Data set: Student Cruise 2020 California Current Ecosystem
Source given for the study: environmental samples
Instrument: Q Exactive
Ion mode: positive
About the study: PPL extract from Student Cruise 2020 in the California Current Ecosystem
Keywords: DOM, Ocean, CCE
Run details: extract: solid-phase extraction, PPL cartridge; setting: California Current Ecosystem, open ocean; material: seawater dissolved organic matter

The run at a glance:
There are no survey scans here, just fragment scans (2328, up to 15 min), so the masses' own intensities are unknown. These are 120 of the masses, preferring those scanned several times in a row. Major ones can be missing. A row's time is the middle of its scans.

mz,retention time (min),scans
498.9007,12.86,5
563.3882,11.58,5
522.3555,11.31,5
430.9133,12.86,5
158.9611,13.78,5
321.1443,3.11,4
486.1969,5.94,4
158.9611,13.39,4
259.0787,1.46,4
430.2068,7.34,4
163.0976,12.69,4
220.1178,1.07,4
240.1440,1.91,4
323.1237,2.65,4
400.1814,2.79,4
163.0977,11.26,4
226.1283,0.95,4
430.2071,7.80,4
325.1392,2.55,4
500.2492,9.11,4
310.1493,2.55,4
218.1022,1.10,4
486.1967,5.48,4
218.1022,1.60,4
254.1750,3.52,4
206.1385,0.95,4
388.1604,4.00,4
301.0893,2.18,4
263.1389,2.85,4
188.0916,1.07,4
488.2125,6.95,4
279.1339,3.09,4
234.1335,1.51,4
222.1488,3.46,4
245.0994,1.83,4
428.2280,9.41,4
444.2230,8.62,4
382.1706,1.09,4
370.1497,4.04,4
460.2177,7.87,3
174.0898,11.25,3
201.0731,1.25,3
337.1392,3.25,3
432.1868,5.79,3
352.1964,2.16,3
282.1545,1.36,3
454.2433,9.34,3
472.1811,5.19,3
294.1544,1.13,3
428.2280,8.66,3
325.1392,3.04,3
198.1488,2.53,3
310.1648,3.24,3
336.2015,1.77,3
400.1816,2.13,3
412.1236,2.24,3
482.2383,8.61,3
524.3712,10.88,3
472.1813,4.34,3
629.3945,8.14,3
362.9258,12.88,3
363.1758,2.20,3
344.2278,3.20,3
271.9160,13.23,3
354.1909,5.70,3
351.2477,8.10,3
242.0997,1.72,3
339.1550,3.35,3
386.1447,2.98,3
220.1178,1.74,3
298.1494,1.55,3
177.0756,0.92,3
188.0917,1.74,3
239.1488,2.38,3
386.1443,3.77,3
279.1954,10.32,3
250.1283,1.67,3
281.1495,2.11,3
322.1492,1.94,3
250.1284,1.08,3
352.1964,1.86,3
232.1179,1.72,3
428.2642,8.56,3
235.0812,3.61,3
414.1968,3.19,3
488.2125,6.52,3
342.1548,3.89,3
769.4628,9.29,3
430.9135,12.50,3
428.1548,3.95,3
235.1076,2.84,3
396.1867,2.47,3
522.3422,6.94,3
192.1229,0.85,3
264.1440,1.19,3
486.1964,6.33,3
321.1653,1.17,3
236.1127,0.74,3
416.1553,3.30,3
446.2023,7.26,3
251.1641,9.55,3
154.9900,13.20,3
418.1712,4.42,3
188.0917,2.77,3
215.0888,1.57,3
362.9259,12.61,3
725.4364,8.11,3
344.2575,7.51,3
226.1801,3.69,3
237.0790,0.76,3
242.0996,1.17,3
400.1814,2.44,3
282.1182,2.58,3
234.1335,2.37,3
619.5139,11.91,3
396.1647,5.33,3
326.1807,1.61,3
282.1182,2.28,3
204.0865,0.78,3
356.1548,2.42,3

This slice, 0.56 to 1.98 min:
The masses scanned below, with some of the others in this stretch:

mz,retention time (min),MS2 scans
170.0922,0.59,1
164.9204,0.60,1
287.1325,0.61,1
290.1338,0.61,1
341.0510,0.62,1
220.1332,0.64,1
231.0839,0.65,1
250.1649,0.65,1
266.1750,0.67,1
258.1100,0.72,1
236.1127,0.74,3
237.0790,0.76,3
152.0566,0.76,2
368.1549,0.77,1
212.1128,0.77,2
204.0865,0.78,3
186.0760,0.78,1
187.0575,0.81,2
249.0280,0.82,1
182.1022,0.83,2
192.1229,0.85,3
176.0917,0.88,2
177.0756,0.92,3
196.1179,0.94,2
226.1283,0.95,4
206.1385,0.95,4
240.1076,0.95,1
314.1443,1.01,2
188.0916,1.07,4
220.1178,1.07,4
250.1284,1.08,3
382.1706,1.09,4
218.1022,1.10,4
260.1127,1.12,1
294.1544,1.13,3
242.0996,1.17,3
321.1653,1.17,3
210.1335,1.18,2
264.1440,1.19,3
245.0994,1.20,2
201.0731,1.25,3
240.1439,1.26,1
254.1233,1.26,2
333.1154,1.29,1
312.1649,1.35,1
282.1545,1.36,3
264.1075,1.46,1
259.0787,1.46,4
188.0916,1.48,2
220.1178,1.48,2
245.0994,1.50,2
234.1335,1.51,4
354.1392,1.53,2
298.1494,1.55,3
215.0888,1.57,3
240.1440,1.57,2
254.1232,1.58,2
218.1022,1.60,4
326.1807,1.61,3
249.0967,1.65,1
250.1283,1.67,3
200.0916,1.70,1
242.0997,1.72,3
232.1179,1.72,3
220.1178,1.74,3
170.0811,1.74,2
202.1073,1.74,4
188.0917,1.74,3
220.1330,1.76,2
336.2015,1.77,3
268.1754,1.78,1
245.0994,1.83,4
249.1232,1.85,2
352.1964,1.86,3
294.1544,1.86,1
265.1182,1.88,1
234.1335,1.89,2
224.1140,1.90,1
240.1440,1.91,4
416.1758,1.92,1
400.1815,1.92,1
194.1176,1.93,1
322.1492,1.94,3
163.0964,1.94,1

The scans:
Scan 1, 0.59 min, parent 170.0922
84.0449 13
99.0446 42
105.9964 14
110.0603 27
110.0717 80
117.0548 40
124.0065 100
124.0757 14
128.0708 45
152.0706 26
Ion C7H12N3O2+, likely [M+H]+ of C7H11N3O2; structure open.
Candidates for C7H11N3O2 [M+H]+, with the chance of each:
- Histidine methyl ester, COC(=O)C(N)Cc1c[nH]cn1: 0.07
- CC(=O)OC(N)Cc1cnc[nH]1 (in silico): 0.05
- none of these: 0.88
Peaks:
- 84.0449: C4H6NO+
- 99.0446: C5H7O2+
- 110.0603: C6H8NO+
- 110.0717: C5H8N3+
- 128.0708: C6H10NO2+

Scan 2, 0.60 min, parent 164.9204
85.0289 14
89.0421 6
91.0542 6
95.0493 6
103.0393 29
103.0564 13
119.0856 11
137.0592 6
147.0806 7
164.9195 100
Formula: undetermined. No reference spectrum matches.

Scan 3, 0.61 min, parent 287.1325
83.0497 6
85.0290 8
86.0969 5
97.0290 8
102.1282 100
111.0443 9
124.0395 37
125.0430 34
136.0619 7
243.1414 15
Low-mass fragments fit 136.0619 C5H6N5+, 111.0443 C6H7O2+, 97.0290 C5H5O2+, 86.0969 C5H12N+, 85.0290 C4H5O2+, 83.0497 C5H7O+. Formula: undetermined. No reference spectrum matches.

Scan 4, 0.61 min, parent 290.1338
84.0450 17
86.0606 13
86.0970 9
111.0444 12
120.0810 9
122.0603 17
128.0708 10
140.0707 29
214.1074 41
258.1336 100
Low-mass fragments fit 140.0707 C7H10NO2+, 128.0708 C6H10NO2+, 122.0603 C7H8NO+, 120.0810 C8H10N+, 111.0444 C6H7O2+, 86.0970 C5H12N+, 86.0606 C4H8NO+, 84.0450 C4H6NO+. Formula: undetermined. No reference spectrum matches.

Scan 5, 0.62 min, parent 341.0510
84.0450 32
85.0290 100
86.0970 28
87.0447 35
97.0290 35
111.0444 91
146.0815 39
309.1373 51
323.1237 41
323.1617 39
Low-mass fragments fit 111.0444 C6H7O2+, 97.0290 C5H5O2+, 87.0447 C4H7O2+, 86.0970 C5H12N+, 85.0290 C4H5O2+, 84.0450 C4H6NO+. Formula: undetermined. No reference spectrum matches.

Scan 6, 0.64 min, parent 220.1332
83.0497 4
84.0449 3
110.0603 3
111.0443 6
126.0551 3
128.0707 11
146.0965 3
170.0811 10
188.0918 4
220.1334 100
Ion C13H18NO2+, likely [M+H]+ of C13H17NO2; structure open.
Peaks:
- 83.0497: C5H7O+
- 84.0449: C4H6NO+
- 110.0603: C6H8NO+
- 111.0443: C6H7O2+
- 126.0551: C6H8NO2+
- 128.0707: C6H10NO2+
- 146.0965: C10H12N+
- 220.1334: C13H18NO2+ precursor

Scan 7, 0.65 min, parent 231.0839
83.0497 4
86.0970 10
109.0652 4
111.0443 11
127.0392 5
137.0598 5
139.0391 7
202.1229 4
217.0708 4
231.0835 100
Formula: undetermined. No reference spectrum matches.

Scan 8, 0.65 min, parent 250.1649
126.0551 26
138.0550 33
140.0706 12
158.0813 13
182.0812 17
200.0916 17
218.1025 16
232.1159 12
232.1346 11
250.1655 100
Best ion formula, uncertain: C11H24NO5+. This spectrum alone may not be enough to confirm it.

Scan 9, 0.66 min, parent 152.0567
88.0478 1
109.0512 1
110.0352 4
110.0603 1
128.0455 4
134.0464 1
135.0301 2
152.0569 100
Putatively guanine (C5H5N5O, [M+H]+): Nc1nc(=O)c2[nH]cnc2[nH]1. Class: Imidazopyrimidines.
Peaks:
- 109.0512: C4H5N4+
- 110.0352: C4H4N3O+
- 134.0464: C5H4N5+
- 135.0301: C5H3N4O+
- 152.0569: C5H6N5O+ precursor

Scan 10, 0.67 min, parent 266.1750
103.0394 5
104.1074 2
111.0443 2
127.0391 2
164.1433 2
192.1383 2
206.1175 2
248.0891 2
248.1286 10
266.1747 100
Best ion formula, uncertain: C15H24NO3+.
Peaks:
- 103.0394: C4H7O3+
- 104.1074: C5H14NO+
- 111.0443: C6H7O2+
- 127.0391: C6H7O3+
- 164.1433: C11H18N+
- 192.1383: C12H18NO+
- 206.1175: C12H16NO2+
- 266.1747: C15H24NO3+ precursor

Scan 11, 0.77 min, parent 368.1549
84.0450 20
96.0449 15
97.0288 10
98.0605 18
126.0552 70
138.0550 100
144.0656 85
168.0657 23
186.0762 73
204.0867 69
Ion C14H26NO10+, likely [M+H]+ of C14H25NO10; structure open.
Peaks:
- 84.0450: C4H6NO+
- 96.0449: C5H6NO+
- 97.0288: C5H5O2+
- 98.0605: C5H8NO+
- 126.0552: C6H8NO2+
- 138.0550: C7H8NO2+
- 144.0656: C6H10NO3+
- 168.0657: C8H10NO3+
- 186.0762: C8H12NO4+
- 204.0867: C8H14NO5+

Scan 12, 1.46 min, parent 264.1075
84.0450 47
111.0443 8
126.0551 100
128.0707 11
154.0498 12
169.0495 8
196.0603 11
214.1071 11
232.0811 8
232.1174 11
Ion C10H18NO7+, likely [M+H]+ of C10H17NO7; structure open.
Peaks:
- 84.0450: C4H6NO+
- 111.0443: C6H7O2+
- 126.0551: C6H8NO2+
- 128.0707: C6H10NO2+
- 154.0498: C7H8NO3+
- 169.0495: C8H9O4+
- 196.0603: C9H10NO4+

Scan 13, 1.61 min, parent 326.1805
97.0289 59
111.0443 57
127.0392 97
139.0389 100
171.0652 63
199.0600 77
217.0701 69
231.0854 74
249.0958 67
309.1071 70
Best ion formula, uncertain: C13H28NO8+. Another ion of the same compound would help confirm this.

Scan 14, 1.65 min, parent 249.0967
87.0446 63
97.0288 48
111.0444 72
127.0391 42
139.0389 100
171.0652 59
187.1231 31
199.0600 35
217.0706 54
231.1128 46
Ion formula C10H17O7+; adduct and structure open.
Peaks:
- 87.0446: C4H7O2+
- 97.0288: C5H5O2+
- 111.0444: C6H7O2+
- 127.0391: C6H7O3+
- 139.0389: C7H7O3+
- 171.0652: C8H11O4+
- 199.0600: C9H11O5+
- 217.0706: C9H13O6+

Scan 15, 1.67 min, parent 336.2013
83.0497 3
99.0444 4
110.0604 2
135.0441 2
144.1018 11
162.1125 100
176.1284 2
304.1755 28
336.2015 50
Ion C15H30NO7+, likely [M+H]+ of C15H29NO7; structure open.
Peaks:
- 99.0444: C5H7O2+
- 144.1018: C7H14NO2+
- 162.1125: C7H16NO3+
- 304.1755: C14H26NO6+
- 336.2015: C15H30NO7+ precursor

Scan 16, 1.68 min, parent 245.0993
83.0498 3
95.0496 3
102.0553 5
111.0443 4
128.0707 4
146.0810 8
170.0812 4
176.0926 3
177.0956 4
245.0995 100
Low-mass fragments fit 170.0812 C8H12NO3+, 128.0707 C6H10NO2+, 102.0553 C4H8NO2+, 95.0496 C6H7O+, 83.0498 C5H7O+. Formula: undetermined. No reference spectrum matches.

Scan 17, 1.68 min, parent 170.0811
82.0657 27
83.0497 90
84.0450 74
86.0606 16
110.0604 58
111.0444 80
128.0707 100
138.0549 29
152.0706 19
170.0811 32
Ion formula C8H12NO3+; adduct and structure open.
Peaks:
- 82.0657: C5H8N+
- 83.0497: C5H7O+
- 84.0450: C4H6NO+
- 86.0606: C4H8NO+
- 110.0604: C6H8NO+
- 111.0444: C6H7O2+
- 128.0707: C6H10NO2+
- 138.0549: C7H8NO2+
- 152.0706: C8H10NO2+
- 170.0811: C8H12NO3+ precursor

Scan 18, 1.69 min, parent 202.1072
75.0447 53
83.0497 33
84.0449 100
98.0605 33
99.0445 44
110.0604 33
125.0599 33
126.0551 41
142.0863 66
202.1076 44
Ion formula C9H16NO4+; adduct and structure open. May be an in-source fragment.
Peaks:
- 75.0447: C3H7O2+
- 83.0497: C5H7O+
- 84.0449: C4H6NO+
- 98.0605: C5H8NO+
- 99.0445: C5H7O2+
- 110.0604: C6H8NO+
- 125.0599: C7H9O2+
- 126.0551: C6H8NO2+
- 142.0863: C7H12NO2+
- 202.1076: C9H16NO4+ precursor

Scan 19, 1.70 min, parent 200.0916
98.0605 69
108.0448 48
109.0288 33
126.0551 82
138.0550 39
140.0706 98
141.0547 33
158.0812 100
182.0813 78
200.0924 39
Ion formula C9H14NO4+; adduct and structure open.
Peaks:
- 98.0605: C5H8NO+
- 108.0448: C6H6NO+
- 109.0288: C6H5O2+
- 126.0551: C6H8NO2+
- 138.0550: C7H8NO2+
- 140.0706: C7H10NO2+
- 141.0547: C7H9O3+
- 158.0812: C7H12NO3+
- 182.0813: C9H12NO3+
- 200.0924: C9H14NO4+ precursor

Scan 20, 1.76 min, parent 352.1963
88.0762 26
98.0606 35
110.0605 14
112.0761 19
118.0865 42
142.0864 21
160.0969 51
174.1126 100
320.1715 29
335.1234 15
Ion C15H30NO8+, likely [M+H]+ of C15H29NO8; structure open. Likely class: Organooxygen compounds.
Peaks:
- 88.0762: C4H10NO+
- 98.0606: C5H8NO+
- 110.0605: C6H8NO+
- 112.0761: C6H10NO+
- 118.0865: C5H12NO2+
- 142.0864: C7H12NO2+
- 160.0969: C7H14NO3+
- 174.1126: C8H16NO3+
- 320.1715: C14H26NO7+

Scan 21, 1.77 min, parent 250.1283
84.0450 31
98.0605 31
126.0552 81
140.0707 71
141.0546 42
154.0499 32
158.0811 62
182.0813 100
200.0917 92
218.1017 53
Ion C10H20NO6+, likely [M+H]+ of C10H19NO6; structure open. Likely class: Organooxygen compounds.
Peaks:
- 84.0450: C4H6NO+
- 98.0605: C5H8NO+
- 126.0552: C6H8NO2+
- 140.0707: C7H10NO2+
- 141.0546: C7H9O3+
- 154.0499: C7H8NO3+
- 158.0811: C7H12NO3+
- 182.0813: C9H12NO3+
- 200.0917: C9H14NO4+

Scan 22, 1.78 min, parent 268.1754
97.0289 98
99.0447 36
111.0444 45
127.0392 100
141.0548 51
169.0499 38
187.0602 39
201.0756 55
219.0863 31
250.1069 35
Best ion formula, uncertain: C11H26NO6+. This spectrum alone may not be enough to confirm it.
Peaks:
- 97.0289: C5H5O2+
- 99.0447: C5H7O2+
- 111.0444: C6H7O2+
- 127.0392: C6H7O3+
- 141.0548: C7H9O3+

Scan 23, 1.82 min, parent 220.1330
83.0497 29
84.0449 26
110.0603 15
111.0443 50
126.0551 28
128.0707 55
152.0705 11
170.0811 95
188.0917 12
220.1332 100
Ion C13H18NO2+, likely [M+H]+ of C13H17NO2; structure open.
Peaks:
- 83.0497: C5H7O+
- 84.0449: C4H6NO+
- 110.0603: C6H8NO+
- 111.0443: C6H7O2+
- 126.0551: C6H8NO2+
- 128.0707: C6H10NO2+
- 152.0705: C8H10NO2+
- 220.1332: C13H18NO2+ precursor

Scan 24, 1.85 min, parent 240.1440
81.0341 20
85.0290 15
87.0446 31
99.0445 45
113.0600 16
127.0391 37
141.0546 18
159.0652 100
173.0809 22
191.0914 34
Ion C9H22NO6+, likely [M+NH4]+ of C9H18O6; structure open.
Peaks:
- 81.0341: C5H5O+
- 85.0290: C4H5O2+
- 87.0446: C4H7O2+
- 99.0445: C5H7O2+
- 113.0600: C6H9O2+
- 127.0391: C6H7O3+
- 141.0546: C7H9O3+
- 159.0652: C7H11O4+
- 173.0809: C8H13O4+
- 191.0914: C8H15O5+

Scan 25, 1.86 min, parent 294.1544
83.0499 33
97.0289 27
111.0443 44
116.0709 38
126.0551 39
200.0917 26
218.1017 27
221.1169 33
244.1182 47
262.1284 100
Best ion formula, uncertain: C12H24NO7+. This spectrum alone may not be enough to confirm it.
Peaks:
- 83.0499: C5H7O+
- 97.0289: C5H5O2+
- 111.0443: C6H7O2+
- 116.0709: C5H10NO2+
- 126.0551: C6H8NO2+
- 200.0917: C9H14NO4+
- 244.1182: C11H18NO5+
- 262.1284: C11H20NO6+

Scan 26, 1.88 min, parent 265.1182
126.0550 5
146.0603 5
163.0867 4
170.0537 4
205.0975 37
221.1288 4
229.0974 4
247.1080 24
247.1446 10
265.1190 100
Ion formula C13H17N2O4+; adduct and structure open.
Peaks:
- 126.0550: C6H8NO2+
- 146.0603: C9H8NO+
- 163.0867: C9H11N2O+
- 205.0975: C11H13N2O2+
- 221.1288: C12H17N2O2+
- 229.0974: C13H13N2O2+
- 247.1080: C13H15N2O3+
- 265.1190: C13H17N2O4+ precursor

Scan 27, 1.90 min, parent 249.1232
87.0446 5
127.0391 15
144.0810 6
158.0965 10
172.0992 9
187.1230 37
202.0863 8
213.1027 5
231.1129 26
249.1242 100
Ion C13H17N2O3+, likely [M+H]+ of C13H16N2O3; structure open.
Peaks:
- 87.0446: C4H7O2+
- 127.0391: C6H7O3+
- 144.0810: C10H10N+
- 158.0965: C11H12N+
- 172.0992: C11H12N2+•
- 187.1230: C12H15N2+
- 202.0863: C12H12NO2+
- 213.1027: C13H13N2O+
- 231.1129: C13H15N2O2+
- 249.1242: C13H17N2O3+ precursor

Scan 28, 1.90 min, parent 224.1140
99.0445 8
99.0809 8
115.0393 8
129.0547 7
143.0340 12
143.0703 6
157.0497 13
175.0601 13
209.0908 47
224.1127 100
Formula: undetermined. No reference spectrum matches.

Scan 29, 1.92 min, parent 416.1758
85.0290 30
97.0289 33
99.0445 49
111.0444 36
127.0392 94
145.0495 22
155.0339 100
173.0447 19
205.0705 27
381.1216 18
Ion C15H30NO12+, likely [M+NH4]+ of C15H26O12; structure open. Likely class: Organooxygen compounds.
Peaks:
- 85.0290: C4H5O2+
- 97.0289: C5H5O2+
- 99.0445: C5H7O2+
- 111.0444: C6H7O2+
- 127.0392: C6H7O3+
- 145.0495: C6H9O4+
- 155.0339: C7H7O4+
- 173.0447: C7H9O5+
- 205.0705: C8H13O6+

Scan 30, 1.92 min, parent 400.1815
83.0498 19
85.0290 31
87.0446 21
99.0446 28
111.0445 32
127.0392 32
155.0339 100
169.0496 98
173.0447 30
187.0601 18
Ion C15H30NO11+, likely [M+NH4]+ of C15H26O11; structure open. Likely class: Organooxygen compounds.
Peaks:
- 83.0498: C5H7O+
- 85.0290: C4H5O2+
- 87.0446: C4H7O2+
- 99.0446: C5H7O2+
- 111.0445: C6H7O2+
- 127.0392: C6H7O3+
- 155.0339: C7H7O4+
- 169.0496: C8H9O4+
- 173.0447: C7H9O5+
- 187.0601: C8H11O5+

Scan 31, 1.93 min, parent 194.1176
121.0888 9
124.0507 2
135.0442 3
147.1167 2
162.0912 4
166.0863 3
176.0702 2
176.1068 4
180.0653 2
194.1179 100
Ion formula C11H16NO2+; adduct and structure open.
Peaks:
- 121.0888: C8H11N+•
- 135.0442: C8H7O2+
- 162.0912: C10H12NO+
- 166.0863: C9H12NO2+
- 176.1068: C11H14NO+
- 194.1179: C11H16NO2+ precursor

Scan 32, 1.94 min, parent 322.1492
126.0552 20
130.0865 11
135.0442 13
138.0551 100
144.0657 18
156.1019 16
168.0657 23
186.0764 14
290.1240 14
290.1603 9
Ion C13H24NO8+, likely [M+H]+ of C13H23NO8; structure open. Likely class: Organooxygen compounds.
Peaks:
- 126.0552: C6H8NO2+
- 130.0865: C6H12NO2+
- 135.0442: C8H7O2+
- 138.0551: C7H8NO2+
- 144.0657: C6H10NO3+
- 156.1019: C8H14NO2+
- 168.0657: C8H10NO3+
- 186.0764: C8H12NO4+
- 290.1240: C12H20NO7+

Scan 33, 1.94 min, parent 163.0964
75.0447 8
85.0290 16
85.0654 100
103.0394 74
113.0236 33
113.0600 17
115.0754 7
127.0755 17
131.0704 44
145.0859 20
Ion formula C7H15O4+; adduct and structure open.
Peaks:
- 75.0447: C3H7O2+
- 85.0290: C4H5O2+
- 85.0654: C5H9O+
- 103.0394: C4H7O3+
- 113.0600: C6H9O2+
- 115.0754: C6H11O2+
- 127.0755: C7H11O2+
- 131.0704: C6H11O3+
- 145.0859: C7H13O3+

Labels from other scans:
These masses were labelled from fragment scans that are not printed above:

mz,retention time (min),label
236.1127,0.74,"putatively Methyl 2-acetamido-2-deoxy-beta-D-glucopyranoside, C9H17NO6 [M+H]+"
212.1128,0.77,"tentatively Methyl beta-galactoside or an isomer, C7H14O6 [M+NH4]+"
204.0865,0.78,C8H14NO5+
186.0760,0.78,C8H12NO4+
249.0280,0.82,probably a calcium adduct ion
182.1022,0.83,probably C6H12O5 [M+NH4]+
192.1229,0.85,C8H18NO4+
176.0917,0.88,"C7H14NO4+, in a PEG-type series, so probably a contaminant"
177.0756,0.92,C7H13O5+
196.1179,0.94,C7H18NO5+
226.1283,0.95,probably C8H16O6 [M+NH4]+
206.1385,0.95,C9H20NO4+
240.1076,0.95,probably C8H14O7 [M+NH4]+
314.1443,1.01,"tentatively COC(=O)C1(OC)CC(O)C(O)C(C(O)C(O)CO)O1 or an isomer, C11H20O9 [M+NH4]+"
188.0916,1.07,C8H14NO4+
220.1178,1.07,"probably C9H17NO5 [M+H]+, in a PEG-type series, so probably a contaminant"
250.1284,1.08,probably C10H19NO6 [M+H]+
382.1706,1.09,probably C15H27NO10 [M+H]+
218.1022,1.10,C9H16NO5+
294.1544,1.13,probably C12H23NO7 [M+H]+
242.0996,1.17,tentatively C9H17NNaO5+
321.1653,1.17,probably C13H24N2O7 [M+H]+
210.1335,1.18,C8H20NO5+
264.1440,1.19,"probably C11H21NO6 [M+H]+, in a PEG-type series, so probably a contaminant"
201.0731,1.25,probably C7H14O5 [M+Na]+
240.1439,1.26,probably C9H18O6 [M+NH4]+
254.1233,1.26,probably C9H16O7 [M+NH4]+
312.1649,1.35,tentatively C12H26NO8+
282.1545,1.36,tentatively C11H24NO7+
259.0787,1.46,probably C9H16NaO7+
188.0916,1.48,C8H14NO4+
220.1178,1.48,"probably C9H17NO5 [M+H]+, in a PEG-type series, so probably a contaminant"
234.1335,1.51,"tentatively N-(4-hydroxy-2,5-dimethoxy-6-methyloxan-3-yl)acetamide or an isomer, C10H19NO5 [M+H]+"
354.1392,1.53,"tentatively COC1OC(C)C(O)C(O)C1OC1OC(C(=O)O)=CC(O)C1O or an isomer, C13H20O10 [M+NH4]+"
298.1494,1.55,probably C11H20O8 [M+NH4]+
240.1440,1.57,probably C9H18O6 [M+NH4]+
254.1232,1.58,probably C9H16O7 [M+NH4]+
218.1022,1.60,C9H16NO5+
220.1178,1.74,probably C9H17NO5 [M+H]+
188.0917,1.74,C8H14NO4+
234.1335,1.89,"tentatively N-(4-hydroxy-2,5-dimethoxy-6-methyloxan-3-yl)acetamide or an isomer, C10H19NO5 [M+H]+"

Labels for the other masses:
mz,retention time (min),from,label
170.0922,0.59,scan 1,probably C7H11N3O2 [M+H]+
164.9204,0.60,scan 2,unknown
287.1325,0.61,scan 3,unknown
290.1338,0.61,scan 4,unknown
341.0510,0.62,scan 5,unknown
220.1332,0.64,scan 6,probably C13H17NO2 [M+H]+
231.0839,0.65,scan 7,unknown
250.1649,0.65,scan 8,tentatively C11H24NO5+
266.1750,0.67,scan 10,tentatively C15H24NO3+
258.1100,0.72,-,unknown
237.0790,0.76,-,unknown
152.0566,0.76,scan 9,"putatively guanine, C5H5N5O [M+H]+"
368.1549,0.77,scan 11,probably C14H25NO10 [M+H]+
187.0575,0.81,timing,probably [M+Na]+ of the molecule that gives 182.1022 (C6H12O5)
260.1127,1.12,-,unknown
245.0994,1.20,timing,probably [M+Na]+ of the molecule that gives 240.1439 (C9H18O6)
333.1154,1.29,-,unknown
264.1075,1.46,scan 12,probably C10H17NO7 [M+H]+
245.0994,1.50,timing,probably [M+Na]+ of the molecule that gives 240.1440 (C9H18O6)
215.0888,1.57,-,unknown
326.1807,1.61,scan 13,tentatively C13H28NO8+
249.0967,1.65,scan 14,C10H17O7+
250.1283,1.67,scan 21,probably C10H19NO6 [M+H]+
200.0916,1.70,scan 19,C9H14NO4+
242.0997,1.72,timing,probably [M+Na]+ of the molecule that gives 220.1178 (C9H17NO5)
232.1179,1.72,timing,probably [M+H-H2O]+ of the molecule that gives 250.1283 (C10H19NO6)
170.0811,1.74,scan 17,C8H12NO3+
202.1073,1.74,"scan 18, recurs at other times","C9H16NO4+ (perhaps background, or a peak's tail)"
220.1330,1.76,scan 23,probably C13H17NO2 [M+H]+
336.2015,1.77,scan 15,probably C15H29NO7 [M+H]+
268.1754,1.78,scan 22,tentatively C11H26NO6+
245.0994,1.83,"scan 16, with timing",probably [M+Na]+ of the molecule that gives 240.1440 (C9H18O6)
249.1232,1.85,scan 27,probably C13H16N2O3 [M+H]+
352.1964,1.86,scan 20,"probably C15H29NO8 [M+H]+, in a PEG-type series, so probably a contaminant"
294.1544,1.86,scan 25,tentatively C12H24NO7+
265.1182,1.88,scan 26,C13H17N2O4+
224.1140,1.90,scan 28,unknown
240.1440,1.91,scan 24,probably C9H18O6 [M+NH4]+
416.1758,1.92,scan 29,probably C15H26O12 [M+NH4]+
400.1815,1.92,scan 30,probably C15H26O11 [M+NH4]+
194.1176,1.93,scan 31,C11H16NO2+
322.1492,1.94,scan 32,probably C13H23NO8 [M+H]+
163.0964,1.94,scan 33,C7H15O4+

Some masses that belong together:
- At 0.83 min, 2 masses probably come from one molecule, C6H12O5: 182.1022 [M+NH4]+ and 187.0575 [M+Na]+.
- At 1.26 min, 2 masses probably come from one molecule, C9H18O6: 240.1439 [M+NH4]+ and 245.0994 [M+Na]+.
- At 1.57 min, 2 masses probably come from one molecule, C9H18O6: 240.1440 [M+NH4]+ and 245.0994 [M+Na]+.
- At 1.67 min, 2 masses probably come from one molecule, C10H19NO6: 250.1283 [M+H]+ and 232.1179 [M+H-H2O]+.
- At 1.74 min, 2 masses probably come from one molecule, C9H17NO5: 220.1178 [M+H]+ and 242.0997 [M+Na]+.
- At 1.91 min, 2 masses probably come from one molecule, C9H18O6: 240.1440 [M+NH4]+ and 245.0994 [M+Na]+.